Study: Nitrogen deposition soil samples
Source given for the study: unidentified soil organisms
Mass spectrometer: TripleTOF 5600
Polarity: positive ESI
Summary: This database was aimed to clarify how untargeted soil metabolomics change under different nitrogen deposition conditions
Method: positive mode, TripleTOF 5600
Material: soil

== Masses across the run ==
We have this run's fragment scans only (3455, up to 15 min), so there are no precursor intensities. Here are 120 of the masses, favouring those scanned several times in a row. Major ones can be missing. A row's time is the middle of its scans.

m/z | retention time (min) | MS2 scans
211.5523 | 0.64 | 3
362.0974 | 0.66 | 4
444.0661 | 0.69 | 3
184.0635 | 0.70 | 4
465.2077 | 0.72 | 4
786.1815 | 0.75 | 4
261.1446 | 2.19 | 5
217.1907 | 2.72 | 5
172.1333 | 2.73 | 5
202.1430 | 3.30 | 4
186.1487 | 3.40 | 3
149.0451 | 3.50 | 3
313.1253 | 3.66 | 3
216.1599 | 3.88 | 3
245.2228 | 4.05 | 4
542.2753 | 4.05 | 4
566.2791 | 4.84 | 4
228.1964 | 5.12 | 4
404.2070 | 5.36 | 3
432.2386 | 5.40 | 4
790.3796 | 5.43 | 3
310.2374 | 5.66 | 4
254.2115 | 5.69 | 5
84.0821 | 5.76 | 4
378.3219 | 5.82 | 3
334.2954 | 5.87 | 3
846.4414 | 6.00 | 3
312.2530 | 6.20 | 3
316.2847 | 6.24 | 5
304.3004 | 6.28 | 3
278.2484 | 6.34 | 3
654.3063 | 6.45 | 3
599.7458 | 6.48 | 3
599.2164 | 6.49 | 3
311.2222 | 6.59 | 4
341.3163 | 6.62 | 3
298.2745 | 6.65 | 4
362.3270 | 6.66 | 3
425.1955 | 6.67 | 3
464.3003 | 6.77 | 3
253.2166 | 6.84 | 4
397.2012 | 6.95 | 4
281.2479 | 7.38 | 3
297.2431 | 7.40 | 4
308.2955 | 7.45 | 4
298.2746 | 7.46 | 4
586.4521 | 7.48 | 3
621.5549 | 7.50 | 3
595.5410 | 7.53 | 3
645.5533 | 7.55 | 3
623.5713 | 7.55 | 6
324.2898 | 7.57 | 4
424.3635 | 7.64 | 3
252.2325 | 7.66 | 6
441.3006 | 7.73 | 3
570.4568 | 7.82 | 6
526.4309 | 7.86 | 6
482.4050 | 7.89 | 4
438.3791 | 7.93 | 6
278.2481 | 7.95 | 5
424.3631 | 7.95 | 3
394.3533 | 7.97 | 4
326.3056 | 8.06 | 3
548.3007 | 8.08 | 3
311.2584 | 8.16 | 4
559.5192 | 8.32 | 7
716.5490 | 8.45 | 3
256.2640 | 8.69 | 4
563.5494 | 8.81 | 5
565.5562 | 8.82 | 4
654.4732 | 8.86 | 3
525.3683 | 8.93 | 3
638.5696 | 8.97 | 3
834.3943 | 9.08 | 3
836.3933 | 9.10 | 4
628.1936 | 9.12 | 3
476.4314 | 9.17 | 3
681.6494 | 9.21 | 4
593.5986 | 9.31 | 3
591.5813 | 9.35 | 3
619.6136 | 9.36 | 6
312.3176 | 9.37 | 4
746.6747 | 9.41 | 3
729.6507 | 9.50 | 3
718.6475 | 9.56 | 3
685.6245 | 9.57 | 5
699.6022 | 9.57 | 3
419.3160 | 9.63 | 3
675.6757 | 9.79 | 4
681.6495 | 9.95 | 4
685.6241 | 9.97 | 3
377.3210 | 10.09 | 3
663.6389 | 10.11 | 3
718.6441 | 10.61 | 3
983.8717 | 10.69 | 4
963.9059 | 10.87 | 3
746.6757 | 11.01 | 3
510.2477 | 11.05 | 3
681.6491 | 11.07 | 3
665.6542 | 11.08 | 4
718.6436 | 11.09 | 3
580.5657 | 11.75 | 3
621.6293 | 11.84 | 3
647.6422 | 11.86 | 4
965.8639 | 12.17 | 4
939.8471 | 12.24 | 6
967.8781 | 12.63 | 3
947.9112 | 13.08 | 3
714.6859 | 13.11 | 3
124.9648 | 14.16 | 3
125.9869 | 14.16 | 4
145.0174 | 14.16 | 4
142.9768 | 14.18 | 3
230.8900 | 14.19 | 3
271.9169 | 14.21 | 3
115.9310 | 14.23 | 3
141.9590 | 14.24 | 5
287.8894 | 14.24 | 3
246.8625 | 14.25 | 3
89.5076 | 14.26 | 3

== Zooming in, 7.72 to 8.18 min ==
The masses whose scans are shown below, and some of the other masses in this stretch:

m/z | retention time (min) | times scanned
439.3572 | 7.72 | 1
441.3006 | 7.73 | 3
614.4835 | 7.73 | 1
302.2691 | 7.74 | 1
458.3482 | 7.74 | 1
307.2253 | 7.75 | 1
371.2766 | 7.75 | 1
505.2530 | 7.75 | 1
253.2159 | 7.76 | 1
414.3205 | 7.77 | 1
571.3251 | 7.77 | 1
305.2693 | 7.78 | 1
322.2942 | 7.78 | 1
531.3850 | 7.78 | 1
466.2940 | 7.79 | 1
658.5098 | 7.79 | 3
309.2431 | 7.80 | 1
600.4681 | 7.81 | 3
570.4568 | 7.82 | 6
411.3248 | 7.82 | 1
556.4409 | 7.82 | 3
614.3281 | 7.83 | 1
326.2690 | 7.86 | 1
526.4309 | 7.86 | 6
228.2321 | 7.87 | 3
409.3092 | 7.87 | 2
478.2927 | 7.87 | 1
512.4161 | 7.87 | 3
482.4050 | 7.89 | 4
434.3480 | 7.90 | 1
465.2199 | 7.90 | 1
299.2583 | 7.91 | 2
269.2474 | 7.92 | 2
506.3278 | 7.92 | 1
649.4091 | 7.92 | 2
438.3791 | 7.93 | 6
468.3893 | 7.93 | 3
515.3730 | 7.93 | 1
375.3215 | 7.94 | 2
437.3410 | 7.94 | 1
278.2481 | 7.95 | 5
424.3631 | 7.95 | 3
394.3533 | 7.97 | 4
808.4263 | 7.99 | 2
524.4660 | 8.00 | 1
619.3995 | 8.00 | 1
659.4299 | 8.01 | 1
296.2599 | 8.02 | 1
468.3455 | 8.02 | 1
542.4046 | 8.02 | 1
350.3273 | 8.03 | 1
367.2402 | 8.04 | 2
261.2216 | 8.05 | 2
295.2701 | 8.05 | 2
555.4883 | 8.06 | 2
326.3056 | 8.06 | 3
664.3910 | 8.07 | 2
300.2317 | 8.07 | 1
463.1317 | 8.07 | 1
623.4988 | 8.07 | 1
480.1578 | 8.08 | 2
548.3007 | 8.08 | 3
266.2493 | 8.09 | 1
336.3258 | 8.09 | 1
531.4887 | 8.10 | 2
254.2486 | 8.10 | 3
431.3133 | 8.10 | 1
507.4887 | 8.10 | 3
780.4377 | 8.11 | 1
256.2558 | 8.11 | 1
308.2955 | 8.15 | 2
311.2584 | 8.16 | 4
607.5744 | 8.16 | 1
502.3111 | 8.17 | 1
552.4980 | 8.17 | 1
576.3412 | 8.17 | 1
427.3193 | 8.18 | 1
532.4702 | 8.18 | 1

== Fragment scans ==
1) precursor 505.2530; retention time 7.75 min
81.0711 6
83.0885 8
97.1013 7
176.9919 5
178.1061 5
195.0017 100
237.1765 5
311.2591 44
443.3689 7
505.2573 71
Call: Likely formula C22H43O9P ([M+Na]+, ion C22H43NaO9P+). (p = 0.97). Likely class: Glycerophospholipids.
Peaks: 505.2573 = C22H43NaO9P+ (precursor) | 195.0017 = C3H9NaO6P+ | 176.9919 = C3H7NaO5P+ | 97.1013 = C7H13+ | 81.0711 = C6H9+

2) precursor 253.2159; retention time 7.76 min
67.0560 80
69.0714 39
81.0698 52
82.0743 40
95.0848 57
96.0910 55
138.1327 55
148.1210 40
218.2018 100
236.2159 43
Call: The ion is C16H29O2+.

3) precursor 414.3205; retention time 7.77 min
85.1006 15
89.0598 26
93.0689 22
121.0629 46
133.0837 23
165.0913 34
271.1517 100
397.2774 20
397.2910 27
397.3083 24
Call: The ion is C23H44NO5+. A better scan would help confirm this.

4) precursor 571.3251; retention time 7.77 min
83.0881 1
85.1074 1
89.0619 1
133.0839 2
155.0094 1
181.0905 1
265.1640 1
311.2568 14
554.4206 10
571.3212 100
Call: The ion is C32H44N4NaO4+. This ion alone may not settle the call. (p = 0.96)

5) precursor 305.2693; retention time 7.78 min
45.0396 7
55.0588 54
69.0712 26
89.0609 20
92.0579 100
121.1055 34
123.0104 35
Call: Ion formula probably C17H37O4+. This ion alone may not settle the call.

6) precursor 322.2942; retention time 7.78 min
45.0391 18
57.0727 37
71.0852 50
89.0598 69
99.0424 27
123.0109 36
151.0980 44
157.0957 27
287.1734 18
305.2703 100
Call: Likely formula C17H36O4 ([M+NH4]+, ion C17H40NO4+). (p = 0.70).
Peaks: 305.2703 = C17H37O4+ (NH3 lost) | 151.0980 = C6H15O4+ | 71.0852 = C5H11+
Candidates for C17H36O4 [M+NH4]+, with the chance of each: 0.44 2-[2-(2-undecoxyethoxy)ethoxy]ethanol, CCCCCCCCCCCOCCOCCOCCO | 0.56 none of these

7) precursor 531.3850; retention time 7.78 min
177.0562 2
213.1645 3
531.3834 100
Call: Likely formula C27H56O8 ([M+Na]+, ion C27H56NaO8+). This ion alone may not settle the call. (p = 0.90).
Peaks: 531.3834 = C27H56NaO8+ (precursor) | 213.1645 = C16H21+

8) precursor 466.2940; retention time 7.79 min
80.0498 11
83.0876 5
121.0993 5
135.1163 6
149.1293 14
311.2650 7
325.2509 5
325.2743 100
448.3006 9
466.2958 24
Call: [M+H]+ of LPE 17:1, C22H44NO7P (rule-based lipid annotation). The chain is known only by its carbons and double bonds.
Peaks: 466.2958 = C22H45NO7P+ (precursor) | 325.2743 = C20H37O3+ | 325.2509 = C16H38O4P+ | 135.1163 = C10H15+ | 80.0498 = C5H6N+

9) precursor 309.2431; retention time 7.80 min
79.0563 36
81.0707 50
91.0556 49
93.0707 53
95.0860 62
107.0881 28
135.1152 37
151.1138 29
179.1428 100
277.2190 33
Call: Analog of FA 18:3;O; mass difference +14.0157, +CH2. 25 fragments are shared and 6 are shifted. Ion C19H33O3+, neutral C19H32O3. The scaffold is a hypothesis.
Peaks: 277.2190 = C18H29O2+ (CH4O lost) | 179.1428 = C12H19O+ | 95.0860 = C7H11+ | 93.0707 = C7H9+ | 91.0556 = C7H7+ | 81.0707 = C6H9+

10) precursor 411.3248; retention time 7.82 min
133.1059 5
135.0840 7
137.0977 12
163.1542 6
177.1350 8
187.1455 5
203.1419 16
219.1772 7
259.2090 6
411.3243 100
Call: Ion formula probably C28H43O2+.

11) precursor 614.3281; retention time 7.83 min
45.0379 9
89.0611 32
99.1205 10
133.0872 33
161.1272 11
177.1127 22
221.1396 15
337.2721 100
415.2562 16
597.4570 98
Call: Small ions: 89.0611 C4H9O2+. No confident formula. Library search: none.

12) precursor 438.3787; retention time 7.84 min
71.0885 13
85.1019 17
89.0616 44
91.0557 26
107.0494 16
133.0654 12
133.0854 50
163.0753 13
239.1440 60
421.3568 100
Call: Likely formula C23H48O6 ([M+NH4]+, ion C23H52NO6+). (p = 0.97). Likely class: Organooxygen compounds.
Peaks: 421.3568 = C23H49O6+ (NH3 lost) | 133.0654 = C9H9O+ | 107.0494 = C7H7O+ | 91.0557 = C7H7+ | 85.1019 = C6H13+
Candidates for C23H48O6 [M+NH4]+, with the chance of each: 0.13 2-[2-[2-[2-(2-tridecoxyethoxy)ethoxy]ethoxy]ethoxy]ethanol, CCCCCCCCCCCCCOCCOCCOCCOCCOCCO | 0.09 CC(C)CCCCCCCCCCOCCOCCOCCOCCOCCO | 0.03 CCCCCCCCCCC(C)COCCOCCOCCOCCOCCO (in silico) | 0.75 none of these

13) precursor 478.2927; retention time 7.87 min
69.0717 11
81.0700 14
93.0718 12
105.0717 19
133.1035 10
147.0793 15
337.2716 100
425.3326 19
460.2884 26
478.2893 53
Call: lysophosphatidylethanolamine; LPE 18:2; C23H44NO7P; [M+H]+. Double-bond position and branching are not determined.
Peaks: 478.2893 = C23H45NO7P+ (precursor) | 337.2716 = C21H37O3+ | 147.0793 = C10H11O+ | 81.0700 = C6H9+

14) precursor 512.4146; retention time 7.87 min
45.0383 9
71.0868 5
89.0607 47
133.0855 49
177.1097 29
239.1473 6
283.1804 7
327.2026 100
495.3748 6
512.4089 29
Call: Likely formula C26H54O8 ([M+NH4]+, ion C26H58NO8+). (p = 0.94).
Peaks: 327.2026 = C14H31O8+ | 239.1473 = C10H23O6+ | 133.0855 = C6H13O3+ | 89.0607 = C4H9O2+ | 71.0868 = C5H11+
Candidates for C26H54O8 [M+NH4]+, with the chance of each: 0.18 Dodecylheptaglycol, CCCCCCCCCCCCOCCOCCOCCOCCOCCOCCOCCO | 0.07 CCCCCCCCCCC(C)OCCOCCOCCOCCOCCOCCOCCO (in silico) | 0.06 CCCCCCCC(CCCC)OCCOCCOCCOCCOCCOCCOCCO | 0.69 none of these

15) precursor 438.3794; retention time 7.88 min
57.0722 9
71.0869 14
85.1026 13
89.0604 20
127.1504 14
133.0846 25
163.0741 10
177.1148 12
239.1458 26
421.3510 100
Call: Likely formula C23H48O6 ([M+NH4]+, ion C23H52NO6+). (p = 0.98). Likely class: Organooxygen compounds.
Peaks: 421.3510 = C23H49O6+ (NH3 lost) | 85.1026 = C6H13+ | 71.0869 = C5H11+
Candidates for C23H48O6 [M+NH4]+, with the chance of each: 0.13 2-[2-[2-[2-(2-tridecoxyethoxy)ethoxy]ethoxy]ethoxy]ethanol, CCCCCCCCCCCCCOCCOCCOCCOCCOCCO | 0.09 CC(C)CCCCCCCCCCOCCOCCOCCOCCOCCO | 0.03 CCCCCCCCCCC(C)COCCOCCOCCOCCOCCO (in silico) | 0.75 none of these

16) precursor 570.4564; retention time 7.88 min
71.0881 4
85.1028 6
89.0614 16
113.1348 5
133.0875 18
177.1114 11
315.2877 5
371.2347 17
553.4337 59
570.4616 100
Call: Likely formula C29H60O9 ([M+NH4]+, ion C29H64NO9+). (p = 0.93). Likely class: Organooxygen compounds.
Peaks: 570.4616 = C29H64NO9+ (precursor) | 553.4337 = C29H61O9+ (NH3 lost) | 177.1114 = C8H17O4+ | 133.0875 = C6H13O3+ | 89.0614 = C4H9O2+ | 85.1028 = C6H13+
Candidates for C29H60O9 [M+NH4]+, with the chance of each: 0.33 CCCCCCCCCCCCCOCCOCCOCCOCCOCCOCCOCCOCCO | 0.07 CC(C)CCCCCCCCCCOCCOCCOCCOCCOCCOCCOCCOCCO | 0.60 none of these

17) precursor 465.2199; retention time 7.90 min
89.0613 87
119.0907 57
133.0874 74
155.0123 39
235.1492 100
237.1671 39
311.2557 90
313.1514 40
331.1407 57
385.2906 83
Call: Small ions: 89.0613 C4H9O2+. No confident formula. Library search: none.

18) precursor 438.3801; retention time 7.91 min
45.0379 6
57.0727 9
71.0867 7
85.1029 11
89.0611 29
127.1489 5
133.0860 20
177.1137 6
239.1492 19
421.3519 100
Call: Likely formula C23H48O6 ([M+NH4]+, ion C23H52NO6+). (p = 0.98). Likely class: Organooxygen compounds.
Peaks: 421.3519 = C23H49O6+ (NH3 lost) | 239.1492 = C10H23O6+ | 127.1489 = C9H19+ | 71.0867 = C5H11+
Candidates for C23H48O6 [M+NH4]+, with the chance of each: 0.13 2-[2-[2-[2-(2-tridecoxyethoxy)ethoxy]ethoxy]ethoxy]ethanol, CCCCCCCCCCCCCOCCOCCOCCOCCOCCO | 0.09 CC(C)CCCCCCCCCCOCCOCCOCCOCCOCCO | 0.03 CCCCCCCCCCC(C)COCCOCCOCCOCCOCCO (in silico) | 0.75 none of these

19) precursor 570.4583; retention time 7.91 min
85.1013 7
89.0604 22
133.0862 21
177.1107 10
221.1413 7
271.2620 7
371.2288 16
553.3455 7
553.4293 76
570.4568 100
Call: Likely formula C29H60O9 ([M+NH4]+, ion C29H64NO9+). (p = 0.93). Likely class: Organooxygen compounds.
Peaks: 570.4568 = C29H64NO9+ (precursor) | 553.4293 = C29H61O9+ (NH3 lost) | 371.2288 = C16H35O9+ | 271.2620 = C17H35O2+ | 133.0862 = C6H13O3+ | 89.0604 = C4H9O2+ | 85.1013 = C6H13+
Candidates for C29H60O9 [M+NH4]+, with the chance of each: 0.33 CCCCCCCCCCCCCOCCOCCOCCOCCOCCOCCOCCOCCO | 0.07 CC(C)CCCCCCCCCCOCCOCCOCCOCCOCCOCCOCCOCCO | 0.60 none of these

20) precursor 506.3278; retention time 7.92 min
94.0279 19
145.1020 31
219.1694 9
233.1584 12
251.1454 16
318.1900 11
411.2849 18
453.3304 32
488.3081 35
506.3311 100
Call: Small ions: 145.1020 C11H13+. No confident formula. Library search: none.

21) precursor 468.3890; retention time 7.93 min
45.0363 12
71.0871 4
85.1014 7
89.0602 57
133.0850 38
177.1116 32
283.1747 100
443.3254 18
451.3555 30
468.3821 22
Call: Likely formula C24H50O7 ([M+NH4]+, ion C24H54NO7+). (p = 0.95). Likely class: Organooxygen compounds.
Peaks: 283.1747 = C12H27O7+ | 85.1014 = C6H13+ | 71.0871 = C5H11+
Candidates for C24H50O7 [M+NH4]+, with the chance of each: 0.45 Hexaethylene glycol monododecyl ether, CCCCCCCCCCCCOCCOCCOCCOCCOCCOCCO | 0.04 CCCCCCCCCCC(C)OCCOCCOCCOCCOCCOCCO (in silico) | 0.03 CCCCCCCC(CCCC)OCCOCCOCCOCCOCCOCCO | 0.48 none of these

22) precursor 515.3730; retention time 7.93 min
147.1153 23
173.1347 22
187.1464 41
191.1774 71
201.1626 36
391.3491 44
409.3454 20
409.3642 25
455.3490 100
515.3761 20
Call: No confident formula. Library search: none.

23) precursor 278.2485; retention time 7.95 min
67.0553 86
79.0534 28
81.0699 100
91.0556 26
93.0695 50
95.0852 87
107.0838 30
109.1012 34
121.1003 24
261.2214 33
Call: The ion is C18H32NO+. (p = 0.98).
Peaks: 261.2214 = C18H29O+ (NH3 lost) | 121.1003 = C9H13+ | 109.1012 = C8H13+ | 95.0852 = C7H11+ | 93.0695 = C7H9+ | 91.0556 = C7H7+ | 81.0699 = C6H9+ | 79.0534 = C6H7+ | 67.0553 = C5H7+

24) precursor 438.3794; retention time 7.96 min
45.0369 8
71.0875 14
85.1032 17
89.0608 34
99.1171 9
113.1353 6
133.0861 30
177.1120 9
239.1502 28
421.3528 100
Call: Likely formula C23H48O6 ([M+NH4]+, ion C23H52NO6+). (p = 0.99). Likely class: Organooxygen compounds.
Peaks: 421.3528 = C23H49O6+ (NH3 lost) | 239.1502 = C10H23O6+ | 99.1171 = C7H15+
Candidates for C23H48O6 [M+NH4]+, with the chance of each: 0.13 2-[2-[2-[2-(2-tridecoxyethoxy)ethoxy]ethoxy]ethoxy]ethanol, CCCCCCCCCCCCCOCCOCCOCCOCCOCCO | 0.09 CC(C)CCCCCCCCCCOCCOCCOCCOCCOCCO | 0.03 CCCCCCCCCCC(C)COCCOCCOCCOCCOCCO (in silico) | 0.75 none of these

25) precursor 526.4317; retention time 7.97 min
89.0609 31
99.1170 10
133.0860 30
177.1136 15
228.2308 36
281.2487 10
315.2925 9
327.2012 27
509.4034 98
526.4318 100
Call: Comes out with scan 7, and the two masses fit one molecule, C27H56O8, as [M+Na]+ there and [M+NH4]+ here. The ion is then C27H60NO8+.
Peaks: 526.4318 = C27H60NO8+ (precursor) | 509.4034 = C27H57O8+ (NH3 lost) | 327.2012 = C14H31O8+ | 281.2487 = C18H33O2+ | 228.2308 = C14H30NO+ | 99.1170 = C7H15+

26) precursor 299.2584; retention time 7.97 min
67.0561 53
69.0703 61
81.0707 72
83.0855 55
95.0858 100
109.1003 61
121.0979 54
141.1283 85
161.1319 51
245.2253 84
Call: The ion is C18H35O3+. (p = 1.00). Likely class: Fatty Acyls.
Peaks: 245.2253 = C18H29+ (3 H2O lost) | 161.1319 = C12H17+ | 141.1283 = C9H17O+ | 109.1003 = C8H13+ | 95.0858 = C7H11+ | 83.0855 = C6H11+ | 81.0707 = C6H9+ | 69.0703 = C5H9+

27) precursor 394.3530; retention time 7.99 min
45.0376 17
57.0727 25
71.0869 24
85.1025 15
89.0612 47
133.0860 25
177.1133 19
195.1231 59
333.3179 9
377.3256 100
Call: Likely formula C21H44O5 ([M+NH4]+, ion C21H48NO5+). (p = 0.93). Likely class: Organooxygen compounds.
Peaks: 377.3256 = C21H45O5+ (NH3 lost) | 195.1231 = C8H19O5+ | 85.1025 = C6H13+ | 71.0869 = C5H11+

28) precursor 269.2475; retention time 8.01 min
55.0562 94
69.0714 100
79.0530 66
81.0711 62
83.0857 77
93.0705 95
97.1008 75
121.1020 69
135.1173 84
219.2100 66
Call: The ion is C17H33O2+. (p = 1.00).
Peaks: 219.2100 = C16H27+ | 135.1173 = C10H15+ | 121.1020 = C9H13+ | 97.1008 = C7H13+ | 93.0705 = C7H9+ | 83.0857 = C6H11+ | 81.0711 = C6H9+ | 79.0530 = C6H7+ | 69.0714 = C5H9+

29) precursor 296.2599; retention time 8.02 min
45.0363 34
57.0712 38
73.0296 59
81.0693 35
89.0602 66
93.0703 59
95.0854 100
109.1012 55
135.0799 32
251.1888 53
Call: The ion is C18H34NO2+. (p = 0.95).
Peaks: 135.0799 = C9H11O+ | 109.1012 = C8H13+ | 95.0854 = C7H11+ | 93.0703 = C7H9+ | 81.0693 = C6H9+ | 73.0296 = C3H5O2+ | 57.0712 = C4H9+

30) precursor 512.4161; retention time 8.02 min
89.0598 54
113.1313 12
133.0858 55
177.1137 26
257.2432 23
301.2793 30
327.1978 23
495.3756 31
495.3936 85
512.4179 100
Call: The ion is C26H58NO8+. (p = 0.99). Likely class: Organooxygen compounds.
Peaks: 512.4179 = C26H58NO8+ (precursor) | 495.3936 = C26H55O8+ (NH3 lost) | 177.1137 = C8H17O4+ | 133.0858 = C6H13O3+ | 113.1313 = C8H17+ | 89.0598 = C4H9O2+

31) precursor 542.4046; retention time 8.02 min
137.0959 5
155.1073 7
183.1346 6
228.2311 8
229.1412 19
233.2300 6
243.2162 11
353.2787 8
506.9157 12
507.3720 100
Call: Mass differences fit H2O + NH3 to 507.3720. No confident formula. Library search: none.

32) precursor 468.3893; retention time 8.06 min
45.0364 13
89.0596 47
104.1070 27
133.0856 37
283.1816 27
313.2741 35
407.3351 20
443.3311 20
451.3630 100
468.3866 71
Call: The ion is C24H54NO7+. (p = 0.91).
Peaks: 468.3866 = C24H54NO7+ (precursor) | 451.3630 = C24H51O7+ (NH3 lost) | 407.3351 = C22H47O6+ (C2H7NO lost)

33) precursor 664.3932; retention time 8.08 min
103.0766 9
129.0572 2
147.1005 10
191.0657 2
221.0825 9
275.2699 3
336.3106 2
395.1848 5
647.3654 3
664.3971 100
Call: Mass differences fit NH3 to 647.3654. Small ions: 103.0766 C5H11O2+. Formula candidates: C36H55N3NaO7+ 0.08. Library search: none.

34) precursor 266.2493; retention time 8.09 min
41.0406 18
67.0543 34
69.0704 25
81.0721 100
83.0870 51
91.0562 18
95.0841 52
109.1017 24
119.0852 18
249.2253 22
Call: Ion formula probably C17H32NO+.

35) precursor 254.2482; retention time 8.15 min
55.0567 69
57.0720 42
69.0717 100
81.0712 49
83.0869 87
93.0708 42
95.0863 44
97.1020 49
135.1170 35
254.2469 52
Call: The ion is C16H32NO+. (p = 1.00).
Peaks: 254.2469 = C16H32NO+ (precursor) | 135.1170 = C10H15+ | 97.1020 = C7H13+ | 95.0863 = C7H11+ | 93.0708 = C7H9+ | 83.0869 = C6H11+ | 81.0712 = C6H9+

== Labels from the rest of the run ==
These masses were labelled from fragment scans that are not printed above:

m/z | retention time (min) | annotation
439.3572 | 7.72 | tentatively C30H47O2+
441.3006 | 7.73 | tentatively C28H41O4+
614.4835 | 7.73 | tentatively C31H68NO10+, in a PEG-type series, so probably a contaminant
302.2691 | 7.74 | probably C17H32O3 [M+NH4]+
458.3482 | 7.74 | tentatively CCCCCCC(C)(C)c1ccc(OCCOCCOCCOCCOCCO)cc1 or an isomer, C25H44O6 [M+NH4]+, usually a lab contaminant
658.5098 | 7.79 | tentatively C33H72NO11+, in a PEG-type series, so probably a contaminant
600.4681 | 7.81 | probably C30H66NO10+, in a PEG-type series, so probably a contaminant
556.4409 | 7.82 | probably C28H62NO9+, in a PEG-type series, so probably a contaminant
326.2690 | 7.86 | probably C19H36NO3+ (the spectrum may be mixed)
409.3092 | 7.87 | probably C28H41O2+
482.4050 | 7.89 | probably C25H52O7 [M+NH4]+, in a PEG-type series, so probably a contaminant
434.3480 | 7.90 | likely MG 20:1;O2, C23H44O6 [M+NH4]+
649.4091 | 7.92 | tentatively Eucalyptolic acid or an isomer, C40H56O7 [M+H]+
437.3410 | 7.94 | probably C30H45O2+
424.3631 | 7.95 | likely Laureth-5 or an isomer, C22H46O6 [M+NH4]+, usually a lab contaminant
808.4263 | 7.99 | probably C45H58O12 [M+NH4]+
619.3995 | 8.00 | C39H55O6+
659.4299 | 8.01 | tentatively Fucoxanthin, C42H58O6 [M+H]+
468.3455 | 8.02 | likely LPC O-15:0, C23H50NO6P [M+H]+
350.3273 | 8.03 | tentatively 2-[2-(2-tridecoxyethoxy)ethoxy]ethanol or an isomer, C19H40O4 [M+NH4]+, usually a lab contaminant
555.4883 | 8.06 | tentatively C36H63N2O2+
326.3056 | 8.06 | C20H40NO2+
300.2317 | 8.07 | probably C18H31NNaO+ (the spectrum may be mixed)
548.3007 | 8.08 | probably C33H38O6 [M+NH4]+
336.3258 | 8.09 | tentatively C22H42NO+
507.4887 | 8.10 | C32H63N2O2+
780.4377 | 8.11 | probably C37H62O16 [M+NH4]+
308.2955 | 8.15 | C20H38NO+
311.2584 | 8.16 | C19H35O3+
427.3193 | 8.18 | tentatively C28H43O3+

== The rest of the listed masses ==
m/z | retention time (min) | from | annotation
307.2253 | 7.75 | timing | probably [M+Na]+ of the molecule that gives 302.2691 (C17H32O3)
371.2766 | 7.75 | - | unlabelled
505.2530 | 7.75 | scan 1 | probably C22H43O9P [M+Na]+
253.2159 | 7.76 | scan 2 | probably C16H29O2+
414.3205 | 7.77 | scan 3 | probably C23H44NO5+, in a PEG-type series, so probably a contaminant
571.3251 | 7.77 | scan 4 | probably C32H44N4NaO4+
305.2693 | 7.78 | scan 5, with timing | probably [M+H]+ of the molecule that gives 322.2942 (C17H36O4), in a PEG-type series, so probably a contaminant
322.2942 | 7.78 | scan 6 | probably C17H36O4 [M+NH4]+, in a PEG-type series, so probably a contaminant
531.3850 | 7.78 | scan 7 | probably C27H56O8 [M+Na]+
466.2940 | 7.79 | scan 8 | LPE 17:1, C22H44NO7P [M+H]+
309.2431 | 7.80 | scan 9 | C19H33O3+
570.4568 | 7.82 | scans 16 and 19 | probably C29H60O9 [M+NH4]+, in a PEG-type series, so probably a contaminant
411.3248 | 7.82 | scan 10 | tentatively C28H43O2+
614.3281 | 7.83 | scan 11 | unlabelled
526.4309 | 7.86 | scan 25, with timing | probably [M+NH4]+ of the molecule that gives 531.3850 (C27H56O8)
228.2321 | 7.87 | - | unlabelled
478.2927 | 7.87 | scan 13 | LPE 18:2, C23H44NO7P [M+H]+
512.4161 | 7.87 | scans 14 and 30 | probably C26H54O8 [M+NH4]+, in a PEG-type series, so probably a contaminant
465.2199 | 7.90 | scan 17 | unlabelled
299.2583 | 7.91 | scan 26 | C18H35O3+
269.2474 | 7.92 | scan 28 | C17H33O2+
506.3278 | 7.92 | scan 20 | unlabelled
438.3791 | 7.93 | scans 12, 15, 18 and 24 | probably C23H48O6 [M+NH4]+, in a PEG-type series, so probably a contaminant
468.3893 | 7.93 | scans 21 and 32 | probably C24H50O7 [M+NH4]+, in a PEG-type series, so probably a contaminant
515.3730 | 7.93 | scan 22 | unlabelled
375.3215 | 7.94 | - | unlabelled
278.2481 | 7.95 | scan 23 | C18H32NO+
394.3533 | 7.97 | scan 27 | probably C21H44O5 [M+NH4]+, in a PEG-type series, so probably a contaminant
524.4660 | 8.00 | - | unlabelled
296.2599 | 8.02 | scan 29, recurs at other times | C18H34NO2+ (perhaps background, or a peak's tail)
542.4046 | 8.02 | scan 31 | unlabelled
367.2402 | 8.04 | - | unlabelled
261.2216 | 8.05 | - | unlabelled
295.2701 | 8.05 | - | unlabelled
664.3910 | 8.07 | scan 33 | unlabelled
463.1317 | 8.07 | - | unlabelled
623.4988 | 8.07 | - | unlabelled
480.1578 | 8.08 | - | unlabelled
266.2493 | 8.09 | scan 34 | tentatively C17H32NO+
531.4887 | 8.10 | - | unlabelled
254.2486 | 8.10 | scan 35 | C16H32NO+
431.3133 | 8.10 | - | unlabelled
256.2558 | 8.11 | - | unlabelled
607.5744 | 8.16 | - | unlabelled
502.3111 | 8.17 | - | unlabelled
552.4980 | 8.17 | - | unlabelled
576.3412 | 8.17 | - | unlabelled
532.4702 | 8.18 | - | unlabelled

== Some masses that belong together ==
- At 7.74 min, 2 masses probably come from one molecule, C17H32O3: 302.2691 [M+NH4]+ and 307.2253 [M+Na]+.
- At 7.78 min, 2 masses probably come from one molecule, C17H36O4, in a PEG-type series, so probably a contaminant: 322.2942 [M+NH4]+ and 305.2693 [M+H]+.
- At 7.78 min, 2 masses probably come from one molecule, C27H56O8: 531.3850 [M+Na]+ and 526.4309 [M+NH4]+.